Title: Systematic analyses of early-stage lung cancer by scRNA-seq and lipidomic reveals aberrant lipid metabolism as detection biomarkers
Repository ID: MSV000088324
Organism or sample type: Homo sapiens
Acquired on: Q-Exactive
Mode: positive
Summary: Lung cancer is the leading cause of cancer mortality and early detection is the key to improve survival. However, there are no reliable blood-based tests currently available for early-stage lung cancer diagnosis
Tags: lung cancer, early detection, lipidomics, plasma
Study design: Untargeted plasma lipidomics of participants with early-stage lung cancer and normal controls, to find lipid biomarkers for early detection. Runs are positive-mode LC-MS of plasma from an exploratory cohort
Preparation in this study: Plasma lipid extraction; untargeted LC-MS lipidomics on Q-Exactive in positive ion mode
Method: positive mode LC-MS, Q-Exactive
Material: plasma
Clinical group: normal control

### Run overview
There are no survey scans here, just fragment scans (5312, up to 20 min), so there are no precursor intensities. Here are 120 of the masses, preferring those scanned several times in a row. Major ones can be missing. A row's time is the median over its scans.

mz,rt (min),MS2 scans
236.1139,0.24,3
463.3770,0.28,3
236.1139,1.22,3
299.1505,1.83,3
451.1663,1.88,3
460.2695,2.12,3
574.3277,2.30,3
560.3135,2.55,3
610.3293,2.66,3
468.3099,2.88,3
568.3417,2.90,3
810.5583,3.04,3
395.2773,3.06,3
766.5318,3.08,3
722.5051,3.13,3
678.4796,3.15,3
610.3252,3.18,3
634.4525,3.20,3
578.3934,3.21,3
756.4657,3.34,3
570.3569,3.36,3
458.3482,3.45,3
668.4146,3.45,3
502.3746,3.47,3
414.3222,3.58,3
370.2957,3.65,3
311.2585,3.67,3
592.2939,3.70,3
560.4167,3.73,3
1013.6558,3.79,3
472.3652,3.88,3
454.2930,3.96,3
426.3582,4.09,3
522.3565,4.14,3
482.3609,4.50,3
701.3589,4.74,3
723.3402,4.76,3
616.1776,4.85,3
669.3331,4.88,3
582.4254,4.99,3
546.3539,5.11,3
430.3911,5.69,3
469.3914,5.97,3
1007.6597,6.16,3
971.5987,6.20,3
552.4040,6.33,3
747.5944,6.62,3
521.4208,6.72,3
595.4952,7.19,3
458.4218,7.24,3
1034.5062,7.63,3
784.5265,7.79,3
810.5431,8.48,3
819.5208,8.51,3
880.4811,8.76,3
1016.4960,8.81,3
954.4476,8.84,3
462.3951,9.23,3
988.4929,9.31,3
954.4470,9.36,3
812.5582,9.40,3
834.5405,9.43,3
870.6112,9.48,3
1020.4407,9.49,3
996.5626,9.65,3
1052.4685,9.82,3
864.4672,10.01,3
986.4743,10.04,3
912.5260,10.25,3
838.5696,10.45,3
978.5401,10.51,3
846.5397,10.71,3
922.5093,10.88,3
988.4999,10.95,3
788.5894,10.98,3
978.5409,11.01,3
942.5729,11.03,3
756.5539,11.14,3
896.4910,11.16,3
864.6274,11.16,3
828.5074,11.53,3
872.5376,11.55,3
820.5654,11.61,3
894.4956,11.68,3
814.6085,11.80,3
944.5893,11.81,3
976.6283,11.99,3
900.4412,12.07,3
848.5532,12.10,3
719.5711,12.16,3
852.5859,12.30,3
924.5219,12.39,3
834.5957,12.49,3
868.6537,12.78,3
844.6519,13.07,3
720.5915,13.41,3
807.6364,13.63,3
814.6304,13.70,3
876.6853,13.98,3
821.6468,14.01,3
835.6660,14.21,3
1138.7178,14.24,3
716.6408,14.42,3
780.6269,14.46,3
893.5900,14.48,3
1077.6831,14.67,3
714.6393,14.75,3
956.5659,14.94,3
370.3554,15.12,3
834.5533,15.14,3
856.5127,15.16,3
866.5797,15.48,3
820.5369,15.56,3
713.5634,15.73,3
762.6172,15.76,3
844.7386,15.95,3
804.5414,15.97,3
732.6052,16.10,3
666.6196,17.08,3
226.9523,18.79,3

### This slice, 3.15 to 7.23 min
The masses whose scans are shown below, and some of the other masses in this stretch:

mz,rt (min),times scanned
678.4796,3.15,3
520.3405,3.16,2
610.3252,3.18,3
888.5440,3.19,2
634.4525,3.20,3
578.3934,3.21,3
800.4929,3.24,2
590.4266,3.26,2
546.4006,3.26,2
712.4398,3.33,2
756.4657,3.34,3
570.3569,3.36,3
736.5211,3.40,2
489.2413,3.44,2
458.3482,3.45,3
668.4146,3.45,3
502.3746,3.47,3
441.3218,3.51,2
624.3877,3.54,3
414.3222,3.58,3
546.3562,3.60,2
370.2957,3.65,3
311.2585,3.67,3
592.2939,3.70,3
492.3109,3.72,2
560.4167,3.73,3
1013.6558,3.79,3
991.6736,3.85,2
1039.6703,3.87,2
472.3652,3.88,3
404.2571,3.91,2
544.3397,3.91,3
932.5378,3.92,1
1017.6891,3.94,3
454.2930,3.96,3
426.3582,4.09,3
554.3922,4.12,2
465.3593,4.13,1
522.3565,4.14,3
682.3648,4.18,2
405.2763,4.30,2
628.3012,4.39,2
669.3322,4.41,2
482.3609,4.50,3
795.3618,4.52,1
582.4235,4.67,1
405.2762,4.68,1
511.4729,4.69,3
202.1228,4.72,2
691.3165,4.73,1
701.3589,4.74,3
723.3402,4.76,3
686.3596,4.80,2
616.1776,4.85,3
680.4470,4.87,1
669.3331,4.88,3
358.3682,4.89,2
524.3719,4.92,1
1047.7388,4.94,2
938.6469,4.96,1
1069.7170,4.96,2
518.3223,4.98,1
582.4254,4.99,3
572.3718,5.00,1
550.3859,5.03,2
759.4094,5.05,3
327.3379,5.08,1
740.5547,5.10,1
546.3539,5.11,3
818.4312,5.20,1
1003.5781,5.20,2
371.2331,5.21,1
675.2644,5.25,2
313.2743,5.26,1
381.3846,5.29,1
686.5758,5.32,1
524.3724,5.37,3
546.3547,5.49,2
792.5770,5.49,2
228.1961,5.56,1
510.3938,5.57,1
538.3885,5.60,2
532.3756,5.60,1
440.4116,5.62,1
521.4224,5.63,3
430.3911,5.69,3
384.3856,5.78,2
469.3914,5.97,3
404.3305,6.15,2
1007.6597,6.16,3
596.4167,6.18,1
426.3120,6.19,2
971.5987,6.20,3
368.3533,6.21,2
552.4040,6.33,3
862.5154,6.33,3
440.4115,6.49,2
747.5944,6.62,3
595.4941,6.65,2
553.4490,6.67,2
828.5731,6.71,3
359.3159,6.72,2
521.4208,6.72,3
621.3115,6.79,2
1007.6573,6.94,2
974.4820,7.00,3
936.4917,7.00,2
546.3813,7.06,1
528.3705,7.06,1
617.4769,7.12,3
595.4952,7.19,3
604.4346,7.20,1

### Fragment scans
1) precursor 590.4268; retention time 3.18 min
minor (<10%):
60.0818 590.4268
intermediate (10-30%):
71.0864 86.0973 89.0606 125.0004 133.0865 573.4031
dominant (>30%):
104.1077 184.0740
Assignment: Mass differences fit NH3 to 573.4031. Low-mass fragments fit 104.1077 C5H14NO+, 89.0606 C4H9O2+, 86.0973 C5H12N+, 71.0864 C5H11+, 60.0818 C3H10N+. Formula: undetermined. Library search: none.

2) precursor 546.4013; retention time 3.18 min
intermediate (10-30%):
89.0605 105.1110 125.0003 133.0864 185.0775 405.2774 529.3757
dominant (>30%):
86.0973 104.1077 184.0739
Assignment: Mass differences fit NH3 to 529.3757. Low-mass fragments fit 104.1077 C5H14NO+, 89.0605 C4H9O2+, 86.0973 C5H12N+. Formula: undetermined. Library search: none.

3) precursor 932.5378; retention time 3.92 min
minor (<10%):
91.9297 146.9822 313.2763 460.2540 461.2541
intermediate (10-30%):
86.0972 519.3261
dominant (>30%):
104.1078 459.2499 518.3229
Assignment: Low-mass fragments fit 104.1078 C5H14NO+, 86.0972 C5H12N+. Formula: undetermined. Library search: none.

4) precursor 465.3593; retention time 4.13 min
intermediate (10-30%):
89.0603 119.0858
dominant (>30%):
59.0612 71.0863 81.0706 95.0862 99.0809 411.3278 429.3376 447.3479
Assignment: Composition C28H49O5+; not identified further.

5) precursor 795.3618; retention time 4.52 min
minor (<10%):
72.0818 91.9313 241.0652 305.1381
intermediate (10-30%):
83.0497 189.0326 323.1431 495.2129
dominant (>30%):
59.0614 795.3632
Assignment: Low-mass fragments fit 72.0818 C4H10N+, 59.0614 C2H7N2+. Formula: undetermined. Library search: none.

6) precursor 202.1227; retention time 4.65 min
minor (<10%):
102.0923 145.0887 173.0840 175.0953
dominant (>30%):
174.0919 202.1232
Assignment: Mass differences fit C2H4 to 174.0919. Tentatively 6-ethoxy-2,4-dimethylquinoline, CCOc1ccc2nc(C)cc(C)c2c1 (C13H15NO, [M+H]+). Likely class: Quinolines and derivatives.
Possible structures for C13H15NO [M+H]+ (probability):
0.67 6-ethoxy-2,4-dimethylquinoline, CCOc1ccc2nc(C)cc(C)c2c1
0.33 other

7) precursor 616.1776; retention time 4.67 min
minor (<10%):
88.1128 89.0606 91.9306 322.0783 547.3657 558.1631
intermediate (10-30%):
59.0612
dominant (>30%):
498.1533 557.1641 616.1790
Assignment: Low-mass fragments fit 89.0606 C4H9O2+, 88.1128 C5H14N+, 59.0612 C2H7N2+. Formula: undetermined. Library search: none.

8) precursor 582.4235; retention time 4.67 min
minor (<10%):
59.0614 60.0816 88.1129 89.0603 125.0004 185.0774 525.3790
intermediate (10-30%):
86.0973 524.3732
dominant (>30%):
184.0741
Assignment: Low-mass fragments fit 86.0973 C5H12N+, 59.0614 C2H7N2+. Formula: undetermined. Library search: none.

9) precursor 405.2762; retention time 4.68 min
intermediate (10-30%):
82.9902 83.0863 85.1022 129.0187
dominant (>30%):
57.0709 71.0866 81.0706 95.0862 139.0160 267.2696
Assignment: Ion formula probably C21H42O5P+.
Possible structures for C21H41O5P [M+H]+ (probability):
0.17 CCCCCCCCCCCCCCCCCC(=O)OCC1COP(O)O1 (in silico)
0.83 other

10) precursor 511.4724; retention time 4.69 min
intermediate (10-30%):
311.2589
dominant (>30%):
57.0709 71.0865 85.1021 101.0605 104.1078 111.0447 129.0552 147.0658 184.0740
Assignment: Low-mass fragments fit 104.1078 C5H14NO+, 85.1021 C6H13+, 71.0865 C5H11+, 57.0709 C4H9+. Formula: undetermined. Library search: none.

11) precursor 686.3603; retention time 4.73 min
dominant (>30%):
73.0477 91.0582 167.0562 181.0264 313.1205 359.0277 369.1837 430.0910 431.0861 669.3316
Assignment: Assigned product ions: 669.3316 C34H55O9P2+, 369.1837 C19H30O5P+, 181.0264 C5H10O5P+. Ion formula probably C34H58NO9P2+.

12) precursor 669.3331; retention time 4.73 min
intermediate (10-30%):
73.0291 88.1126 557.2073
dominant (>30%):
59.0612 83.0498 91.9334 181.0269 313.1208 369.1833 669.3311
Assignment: Ion C34H55O9P2+, likely [M+H]+ of C34H54O9P2; structure open. A better scan would help confirm this.
Possible structures for C34H54O9P2 [M+H]+ (probability):
0.14 COP(=O)(OCC1(CO)COP(=O)(Oc2ccc(C(C)(C)C)cc2C(C)(C)C)OC1)Oc1ccc(C(C)(C)C)cc1C(C)(C)C (in silico)
0.86 other

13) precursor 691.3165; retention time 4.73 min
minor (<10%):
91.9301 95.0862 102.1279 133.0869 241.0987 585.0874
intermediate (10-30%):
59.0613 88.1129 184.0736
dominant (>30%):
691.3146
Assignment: Low-mass fragments fit 102.1279 C6H16N+, 95.0862 C7H11+, 88.1129 C5H14N+, 59.0613 C2H7N2+. Formula: undetermined. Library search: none.

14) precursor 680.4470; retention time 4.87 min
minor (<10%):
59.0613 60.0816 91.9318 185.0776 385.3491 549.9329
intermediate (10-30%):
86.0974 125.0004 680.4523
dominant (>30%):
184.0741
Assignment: Composition C34H67NO10P+; not identified further. Likely class: Glycerophospholipids.

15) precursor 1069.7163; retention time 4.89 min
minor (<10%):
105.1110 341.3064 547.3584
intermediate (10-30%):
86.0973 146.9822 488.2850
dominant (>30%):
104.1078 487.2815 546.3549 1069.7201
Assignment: Composition C52H108N2NaO14P2+; not identified further. Likely class: Glycerophospholipids.

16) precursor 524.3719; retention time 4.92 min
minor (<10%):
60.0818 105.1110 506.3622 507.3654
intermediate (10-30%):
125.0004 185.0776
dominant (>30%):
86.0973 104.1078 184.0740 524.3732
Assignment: Assigned product ions: 125.0004 C2H6O4P+, 104.1078 C5H14NO+, 86.0973 C5H12N+. LPC 18:0, C26H54NO7P, [M+H]+; lysophosphatidylcholine by its class-specific fragments. Branching and the place of the chain on the backbone are not determined.

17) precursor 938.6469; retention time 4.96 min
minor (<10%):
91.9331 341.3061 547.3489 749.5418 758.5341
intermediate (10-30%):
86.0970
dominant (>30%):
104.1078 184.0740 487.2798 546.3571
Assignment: Low-mass fragments fit 104.1078 C5H14NO+, 86.0970 C5H12N+. Formula: undetermined. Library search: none.

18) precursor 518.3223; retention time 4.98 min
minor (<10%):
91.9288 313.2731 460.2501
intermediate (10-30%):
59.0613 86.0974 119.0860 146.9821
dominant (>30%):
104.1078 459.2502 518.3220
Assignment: C24H50NO7P, [M+Na]+: LPC 16:0 or an isomer (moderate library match). (lysophosphatidylcholine)

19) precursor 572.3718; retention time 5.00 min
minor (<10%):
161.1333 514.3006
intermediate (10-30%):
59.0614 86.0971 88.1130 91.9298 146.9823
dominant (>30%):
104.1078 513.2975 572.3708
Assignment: Peaks explained: 513.2975 C25H47NaO7P+, 146.9823 C2H5NaO4P+, 104.1078 C5H14NO+, 88.1130 C5H14N+, 86.0971 C5H12N+. Ion C28H56NNaO7P+, likely [M+Na]+ of C28H56NO7P; structure open. Likely class: Glycerophospholipids.

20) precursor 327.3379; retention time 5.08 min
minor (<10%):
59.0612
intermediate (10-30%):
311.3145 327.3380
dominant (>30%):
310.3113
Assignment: Ion C20H43N2O+, likely [M+H]+ of C20H42N2O; structure open.
Possible structures for C20H42N2O [M+H]+ (probability):
0.46 N-(2-aminoethyl)octadecanamide, CCCCCCCCCCCCCCCCCC(=O)NCCN
0.54 other

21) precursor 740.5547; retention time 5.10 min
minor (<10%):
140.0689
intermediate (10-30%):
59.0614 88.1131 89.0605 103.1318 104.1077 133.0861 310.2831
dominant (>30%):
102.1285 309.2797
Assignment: Composition C38H78NO12+; not identified further. Likely class: Fatty Acyls.

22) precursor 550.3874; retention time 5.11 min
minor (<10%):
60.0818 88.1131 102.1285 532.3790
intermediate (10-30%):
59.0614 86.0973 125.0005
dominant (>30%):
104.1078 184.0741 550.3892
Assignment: Comes out with scan 19, and the two masses fit one molecule, C28H56NO7P, as [M+Na]+ there and [M+H]+ here. [M+H]+ of LPC 20:1, C28H56NO7P (rule-based lipid annotation).

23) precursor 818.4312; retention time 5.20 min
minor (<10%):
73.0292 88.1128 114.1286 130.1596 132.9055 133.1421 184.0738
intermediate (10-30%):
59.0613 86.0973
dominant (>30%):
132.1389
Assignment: Low-mass fragments fit 132.1389 C7H18NO+, 86.0973 C5H12N+, 59.0613 C2H7N2+. Formula: undetermined. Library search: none.

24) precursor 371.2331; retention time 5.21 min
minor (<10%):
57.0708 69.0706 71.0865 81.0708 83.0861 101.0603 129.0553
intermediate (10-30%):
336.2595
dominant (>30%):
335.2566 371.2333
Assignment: Assigned product ions: 335.2566 C19H36NaO3+, 71.0865 C5H11+. Ion C19H37ClNaO3+, likely [M+Na]+ of C19H37ClO3; structure open.
Possible structures for C19H37ClO3 [M+Na]+ (probability):
0.11 methyl 9-chloro-10-hydroxyoctadecanoate, CCCCCCCCC(O)C(Cl)CCCCCCCC(=O)OC
0.09 methyl 10-chloro-9-hydroxyoctadecanoate, CCCCCCCCC(Cl)C(O)CCCCCCCC(=O)OC
0.08 (3-chloro-2-hydroxypropyl) hexadecanoate, CCCCCCCCCCCCCCCC(=O)OCC(O)CCl
0.06 methyl 11-chloro-12-hydroxyoctadecanoate, CCCCCCC(O)C(Cl)CCCCCCCCCC(=O)OC
0.05 methyl 12-chloro-11-hydroxyoctadecanoate, CCCCCCC(Cl)C(O)CCCCCCCCCC(=O)OC
0.61 other

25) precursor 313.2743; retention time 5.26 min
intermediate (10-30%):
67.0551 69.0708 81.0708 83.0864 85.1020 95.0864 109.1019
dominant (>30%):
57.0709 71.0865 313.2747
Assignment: Composition C19H37O3+; not identified further. Likely class: Glycerolipids.

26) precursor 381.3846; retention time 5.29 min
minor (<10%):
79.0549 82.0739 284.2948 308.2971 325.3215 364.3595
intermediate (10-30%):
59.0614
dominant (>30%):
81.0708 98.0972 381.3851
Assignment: Ion C24H49N2O+, likely [M+H]+ of C24H48N2O; structure open.

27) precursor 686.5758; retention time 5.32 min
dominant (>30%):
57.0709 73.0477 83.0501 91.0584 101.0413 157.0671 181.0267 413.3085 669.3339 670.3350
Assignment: Peaks explained: 413.3085 C27H41O3+, 83.0501 C5H7O+, 57.0709 C4H9+. [M+NH4]+ of DG 16:0_24:6, C43H72O5 (rule-based lipid annotation). Double-bond positions are not determined.

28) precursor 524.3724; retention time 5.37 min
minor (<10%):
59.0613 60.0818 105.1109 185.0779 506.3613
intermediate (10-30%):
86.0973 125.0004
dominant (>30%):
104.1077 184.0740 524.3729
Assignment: LPC 18:0, C26H54NO7P, [M+H]+; lysophosphatidylcholine by its class-specific fragments. The spectrum gives chain length, not branching or attachment site.

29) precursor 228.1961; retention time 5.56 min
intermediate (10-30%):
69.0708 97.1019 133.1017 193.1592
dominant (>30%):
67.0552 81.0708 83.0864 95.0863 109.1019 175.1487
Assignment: Composition C13H26NO2+; not identified further. Likely class: Fatty Acyls.

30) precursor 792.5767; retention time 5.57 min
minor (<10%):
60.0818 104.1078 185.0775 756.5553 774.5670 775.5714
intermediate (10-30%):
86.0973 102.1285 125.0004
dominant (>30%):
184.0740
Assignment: Assigned ions: 774.5670 C42H81NO9P+, 125.0004 C2H6O4P+, 102.1285 C6H16N+, 86.0973 C5H12N+. Lipid PC 34:1;O2 (C42H82NO10P, [M+H]+); chains and positions are not fixed.

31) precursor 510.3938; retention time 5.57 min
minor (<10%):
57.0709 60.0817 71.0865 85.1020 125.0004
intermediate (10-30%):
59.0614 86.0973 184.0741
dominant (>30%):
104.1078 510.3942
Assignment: Diagnostic: 104.1078 choline. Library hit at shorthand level: LPC O-18:0 | C26H56NO6P | [M+H]+. The spectrum gives chain length, not branching or attachment site. Compound class: ether lysophosphatidylcholine.

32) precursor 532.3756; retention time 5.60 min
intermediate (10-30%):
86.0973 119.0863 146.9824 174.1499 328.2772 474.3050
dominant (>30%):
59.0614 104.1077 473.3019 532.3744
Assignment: Elutes with scan 31, and together they fit one molecule, C26H56NO6P, as [M+H]+ there and [M+Na]+ here. That would make the ion C26H56NNaO6P+.

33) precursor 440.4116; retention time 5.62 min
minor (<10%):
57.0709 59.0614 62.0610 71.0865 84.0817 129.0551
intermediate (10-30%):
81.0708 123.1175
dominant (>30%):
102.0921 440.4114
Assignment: Formula only (level 4): C27H53NO3, [M+H]+.

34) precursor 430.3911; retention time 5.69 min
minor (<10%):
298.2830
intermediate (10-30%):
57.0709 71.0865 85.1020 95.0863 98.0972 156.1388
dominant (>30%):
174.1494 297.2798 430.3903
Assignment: Assigned ions: 297.2798 C19H37O2+, 174.1494 C9H20NO2+, 156.1388 C9H18NO+. Ion C25H52NO4+, likely [M+H]+ of C25H51NO4; structure open. Likely class: Fatty Acyls.
Possible structures for C25H51NO4 [M+H]+ (probability):
0.19 CCCCCCCCCCCCCCCC(=O)OC(C)CN(CC(C)O)CC(C)O (in silico)
0.81 other

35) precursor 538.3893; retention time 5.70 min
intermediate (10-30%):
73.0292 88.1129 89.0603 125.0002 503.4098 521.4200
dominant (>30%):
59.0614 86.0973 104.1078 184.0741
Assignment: Fragment formulas: 125.0002 C2H6O4P+, 104.1078 C5H14NO+, 88.1129 C5H14N+, 86.0973 C5H12N+, 73.0292 C3H5O2+. Lipid: LPC 19:0 (C27H56NO7P, [M+H]+).

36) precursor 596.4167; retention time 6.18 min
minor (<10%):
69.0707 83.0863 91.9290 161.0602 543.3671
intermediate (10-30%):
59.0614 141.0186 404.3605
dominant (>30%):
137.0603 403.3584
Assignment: Ion C33H58NO8+, likely [M+NH4]+ of C33H54O8; structure open.

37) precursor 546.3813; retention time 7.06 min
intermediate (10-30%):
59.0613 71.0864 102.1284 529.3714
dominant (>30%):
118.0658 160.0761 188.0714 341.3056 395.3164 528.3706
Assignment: Precursor ion composition C32H52NO6+; no structure assigned.

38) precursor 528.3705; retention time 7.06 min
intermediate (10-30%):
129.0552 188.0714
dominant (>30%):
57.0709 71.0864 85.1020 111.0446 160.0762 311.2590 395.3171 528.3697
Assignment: Low-mass fragments fit 85.1020 C6H13+, 71.0864 C5H11+, 57.0709 C4H9+. Formula candidates: C32H50NO5+, score 0.60. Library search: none.

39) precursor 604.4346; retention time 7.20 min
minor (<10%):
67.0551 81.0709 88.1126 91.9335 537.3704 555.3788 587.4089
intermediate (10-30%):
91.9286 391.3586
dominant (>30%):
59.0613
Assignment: Low-mass fragments fit 88.1126 C5H14N+, 81.0709 C6H9+, 67.0551 C5H7+, 59.0613 C2H7N2+. Formula candidates: C34H58N3O6+, score 0.23. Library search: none.

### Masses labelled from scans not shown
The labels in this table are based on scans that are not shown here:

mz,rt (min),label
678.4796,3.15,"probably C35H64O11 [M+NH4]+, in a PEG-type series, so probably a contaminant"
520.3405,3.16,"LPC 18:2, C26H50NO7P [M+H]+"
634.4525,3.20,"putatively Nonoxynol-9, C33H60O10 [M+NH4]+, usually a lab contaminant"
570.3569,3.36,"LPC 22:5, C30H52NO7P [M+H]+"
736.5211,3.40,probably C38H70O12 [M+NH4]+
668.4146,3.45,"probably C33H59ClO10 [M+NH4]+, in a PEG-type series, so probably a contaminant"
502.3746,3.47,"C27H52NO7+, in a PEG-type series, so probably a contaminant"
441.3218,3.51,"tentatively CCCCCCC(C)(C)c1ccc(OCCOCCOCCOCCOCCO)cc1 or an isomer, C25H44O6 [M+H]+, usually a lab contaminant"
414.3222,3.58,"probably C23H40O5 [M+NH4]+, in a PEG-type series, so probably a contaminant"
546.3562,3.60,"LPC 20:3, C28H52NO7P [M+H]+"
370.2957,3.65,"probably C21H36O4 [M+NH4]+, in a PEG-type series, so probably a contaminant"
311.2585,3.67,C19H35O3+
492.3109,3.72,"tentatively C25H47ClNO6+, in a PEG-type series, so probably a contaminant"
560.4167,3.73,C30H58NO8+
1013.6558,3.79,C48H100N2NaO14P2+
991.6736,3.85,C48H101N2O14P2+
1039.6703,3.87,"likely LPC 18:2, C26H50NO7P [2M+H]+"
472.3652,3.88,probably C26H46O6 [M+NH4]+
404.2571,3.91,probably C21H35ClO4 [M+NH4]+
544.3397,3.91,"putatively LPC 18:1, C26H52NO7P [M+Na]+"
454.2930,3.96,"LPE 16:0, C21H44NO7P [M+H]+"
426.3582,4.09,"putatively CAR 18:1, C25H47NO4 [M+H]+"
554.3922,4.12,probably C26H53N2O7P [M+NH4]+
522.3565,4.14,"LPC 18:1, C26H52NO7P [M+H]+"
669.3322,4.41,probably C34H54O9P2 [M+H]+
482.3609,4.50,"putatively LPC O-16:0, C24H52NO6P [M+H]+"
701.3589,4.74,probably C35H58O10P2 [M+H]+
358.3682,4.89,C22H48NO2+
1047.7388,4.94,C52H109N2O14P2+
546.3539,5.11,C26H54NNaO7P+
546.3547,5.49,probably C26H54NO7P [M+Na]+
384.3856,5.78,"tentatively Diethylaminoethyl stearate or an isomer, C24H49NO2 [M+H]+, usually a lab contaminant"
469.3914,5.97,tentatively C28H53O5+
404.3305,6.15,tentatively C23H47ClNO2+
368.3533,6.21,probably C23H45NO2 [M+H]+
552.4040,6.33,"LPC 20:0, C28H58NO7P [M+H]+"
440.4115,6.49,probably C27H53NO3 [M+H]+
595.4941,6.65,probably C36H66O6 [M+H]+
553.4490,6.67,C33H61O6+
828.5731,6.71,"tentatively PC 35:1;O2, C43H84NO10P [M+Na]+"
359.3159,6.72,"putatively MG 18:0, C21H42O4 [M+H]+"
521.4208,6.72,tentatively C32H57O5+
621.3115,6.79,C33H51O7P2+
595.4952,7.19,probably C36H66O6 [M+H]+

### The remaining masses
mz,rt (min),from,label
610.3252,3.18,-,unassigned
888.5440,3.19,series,"probably an ethoxylated polymer, in a series 44.026 Da apart in neutral mass"
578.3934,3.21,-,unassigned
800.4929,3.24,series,"probably an ethoxylated polymer, in a series 44.026 Da apart in neutral mass"
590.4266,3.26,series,"probably an ethoxylated polymer, in a series 44.026 Da apart in neutral mass"
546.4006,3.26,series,"probably an ethoxylated polymer, in a series 44.026 Da apart in neutral mass"
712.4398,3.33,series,"probably an ethoxylated polymer, in a series 44.026 Da apart in neutral mass"
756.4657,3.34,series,"probably an ethoxylated polymer, in a series 44.026 Da apart in neutral mass"
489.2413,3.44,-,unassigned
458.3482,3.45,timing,"probably [M+NH4]+ of the molecule that gives 441.3218 (tentatively CCCCCCC(C)(C)c1ccc(OCCOCCOCCOCCOCCO)cc1 or an isomer), usually a lab contaminant"
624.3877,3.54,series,"probably an ethoxylated polymer, in a series 44.026 Da apart in neutral mass"
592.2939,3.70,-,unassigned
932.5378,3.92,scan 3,unassigned
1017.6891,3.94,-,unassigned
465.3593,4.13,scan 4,C28H49O5+
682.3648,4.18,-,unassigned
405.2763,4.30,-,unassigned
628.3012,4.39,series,"probably an ethoxylated polymer, in a series 44.026 Da apart in neutral mass"
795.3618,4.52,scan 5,unassigned
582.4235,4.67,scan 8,unassigned
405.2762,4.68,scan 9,tentatively C21H42O5P+
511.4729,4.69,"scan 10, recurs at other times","unassigned (perhaps background, or a peak's tail)"
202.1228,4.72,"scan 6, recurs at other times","tentatively 6-ethoxy-2,4-dimethylquinoline, C13H15NO [M+H]+ (perhaps background, or a peak's tail)"
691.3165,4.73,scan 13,unassigned
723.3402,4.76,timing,probably [M+Na]+ of the molecule that gives 701.3589 (C35H58O10P2)
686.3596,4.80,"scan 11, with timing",probably [M+NH4]+ of the molecule that gives 669.3331 (C34H54O9P2)
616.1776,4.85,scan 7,unassigned
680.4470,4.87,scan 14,C34H67NO10P+
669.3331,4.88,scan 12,probably C34H54O9P2 [M+H]+
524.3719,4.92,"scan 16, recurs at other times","LPC 18:0, C26H54NO7P [M+H]+ (perhaps background, or a peak's tail)"
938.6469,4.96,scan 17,unassigned
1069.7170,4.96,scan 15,C52H108N2NaO14P2+
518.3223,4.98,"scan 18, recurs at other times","tentatively LPC 16:0 or an isomer, C24H50NO7P [M+Na]+ (perhaps background, or a peak's tail)"
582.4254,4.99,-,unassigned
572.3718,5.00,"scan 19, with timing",probably [M+Na]+ of the molecule that gives 550.3859 (LPC 20:1)
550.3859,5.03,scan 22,"LPC 20:1, C28H56NO7P [M+H]+"
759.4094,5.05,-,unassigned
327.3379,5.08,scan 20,probably C20H42N2O [M+H]+
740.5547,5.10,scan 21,C38H78NO12+
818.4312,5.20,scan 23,unassigned
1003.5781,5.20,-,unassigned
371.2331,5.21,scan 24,probably C19H37ClO3 [M+Na]+
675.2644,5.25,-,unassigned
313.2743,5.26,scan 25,C19H37O3+
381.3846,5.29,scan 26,probably C24H48N2O [M+H]+
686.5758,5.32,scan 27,"DG 16:0_24:6, C43H72O5 [M+NH4]+"
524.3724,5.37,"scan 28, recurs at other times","LPC 18:0, C26H54NO7P [M+H]+ (perhaps background, or a peak's tail)"
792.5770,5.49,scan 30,"PC 34:1;O2, C42H82NO10P [M+H]+"
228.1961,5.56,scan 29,C13H26NO2+
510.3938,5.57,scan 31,"putatively LPC O-18:0, C26H56NO6P [M+H]+"
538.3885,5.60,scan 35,"LPC 19:0, C27H56NO7P [M+H]+"
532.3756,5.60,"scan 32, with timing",probably [M+Na]+ of the molecule that gives 510.3938 (putatively LPC O-18:0)
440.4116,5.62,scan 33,probably C27H53NO3 [M+H]+
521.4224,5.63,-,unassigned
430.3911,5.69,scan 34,probably C25H51NO4 [M+H]+
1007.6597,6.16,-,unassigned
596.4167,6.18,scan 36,probably C33H54O8 [M+NH4]+
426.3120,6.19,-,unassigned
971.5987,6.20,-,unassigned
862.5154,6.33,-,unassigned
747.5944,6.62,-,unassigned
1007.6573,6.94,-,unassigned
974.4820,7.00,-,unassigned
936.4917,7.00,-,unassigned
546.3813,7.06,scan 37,C32H52NO6+
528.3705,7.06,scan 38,unassigned
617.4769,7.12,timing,probably [M+Na]+ of the molecule that gives 595.4952 (C36H66O6)
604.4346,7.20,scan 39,unassigned

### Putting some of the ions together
- At 3.51 min, 2 masses probably come from one molecule, tentatively CCCCCCC(C)(C)c1ccc(OCCOCCOCCOCCOCCO)cc1 or an isomer (C25H44O6), usually a lab contaminant: 441.3218 [M+H]+ and 458.3482 [M+NH4]+.
- At 4.74 min, 2 masses probably come from one molecule, C35H58O10P2: 701.3589 [M+H]+ and 723.3402 [M+Na]+.
- At 4.88 min, 2 masses probably come from one molecule, C34H54O9P2: 669.3331 [M+H]+ and 686.3596 [M+NH4]+.
- At 5.03 min, 2 masses probably come from one molecule, LPC 20:1 (C28H56NO7P): 550.3859 [M+H]+ and 572.3718 [M+Na]+.
- At 5.57 min, 2 masses probably come from one molecule, putatively LPC O-18:0 (C26H56NO6P): 510.3938 [M+H]+ and 532.3756 [M+Na]+.
- At 7.19 min, 2 masses probably come from one molecule, C36H66O6: 595.4952 [M+H]+ and 617.4769 [M+Na]+.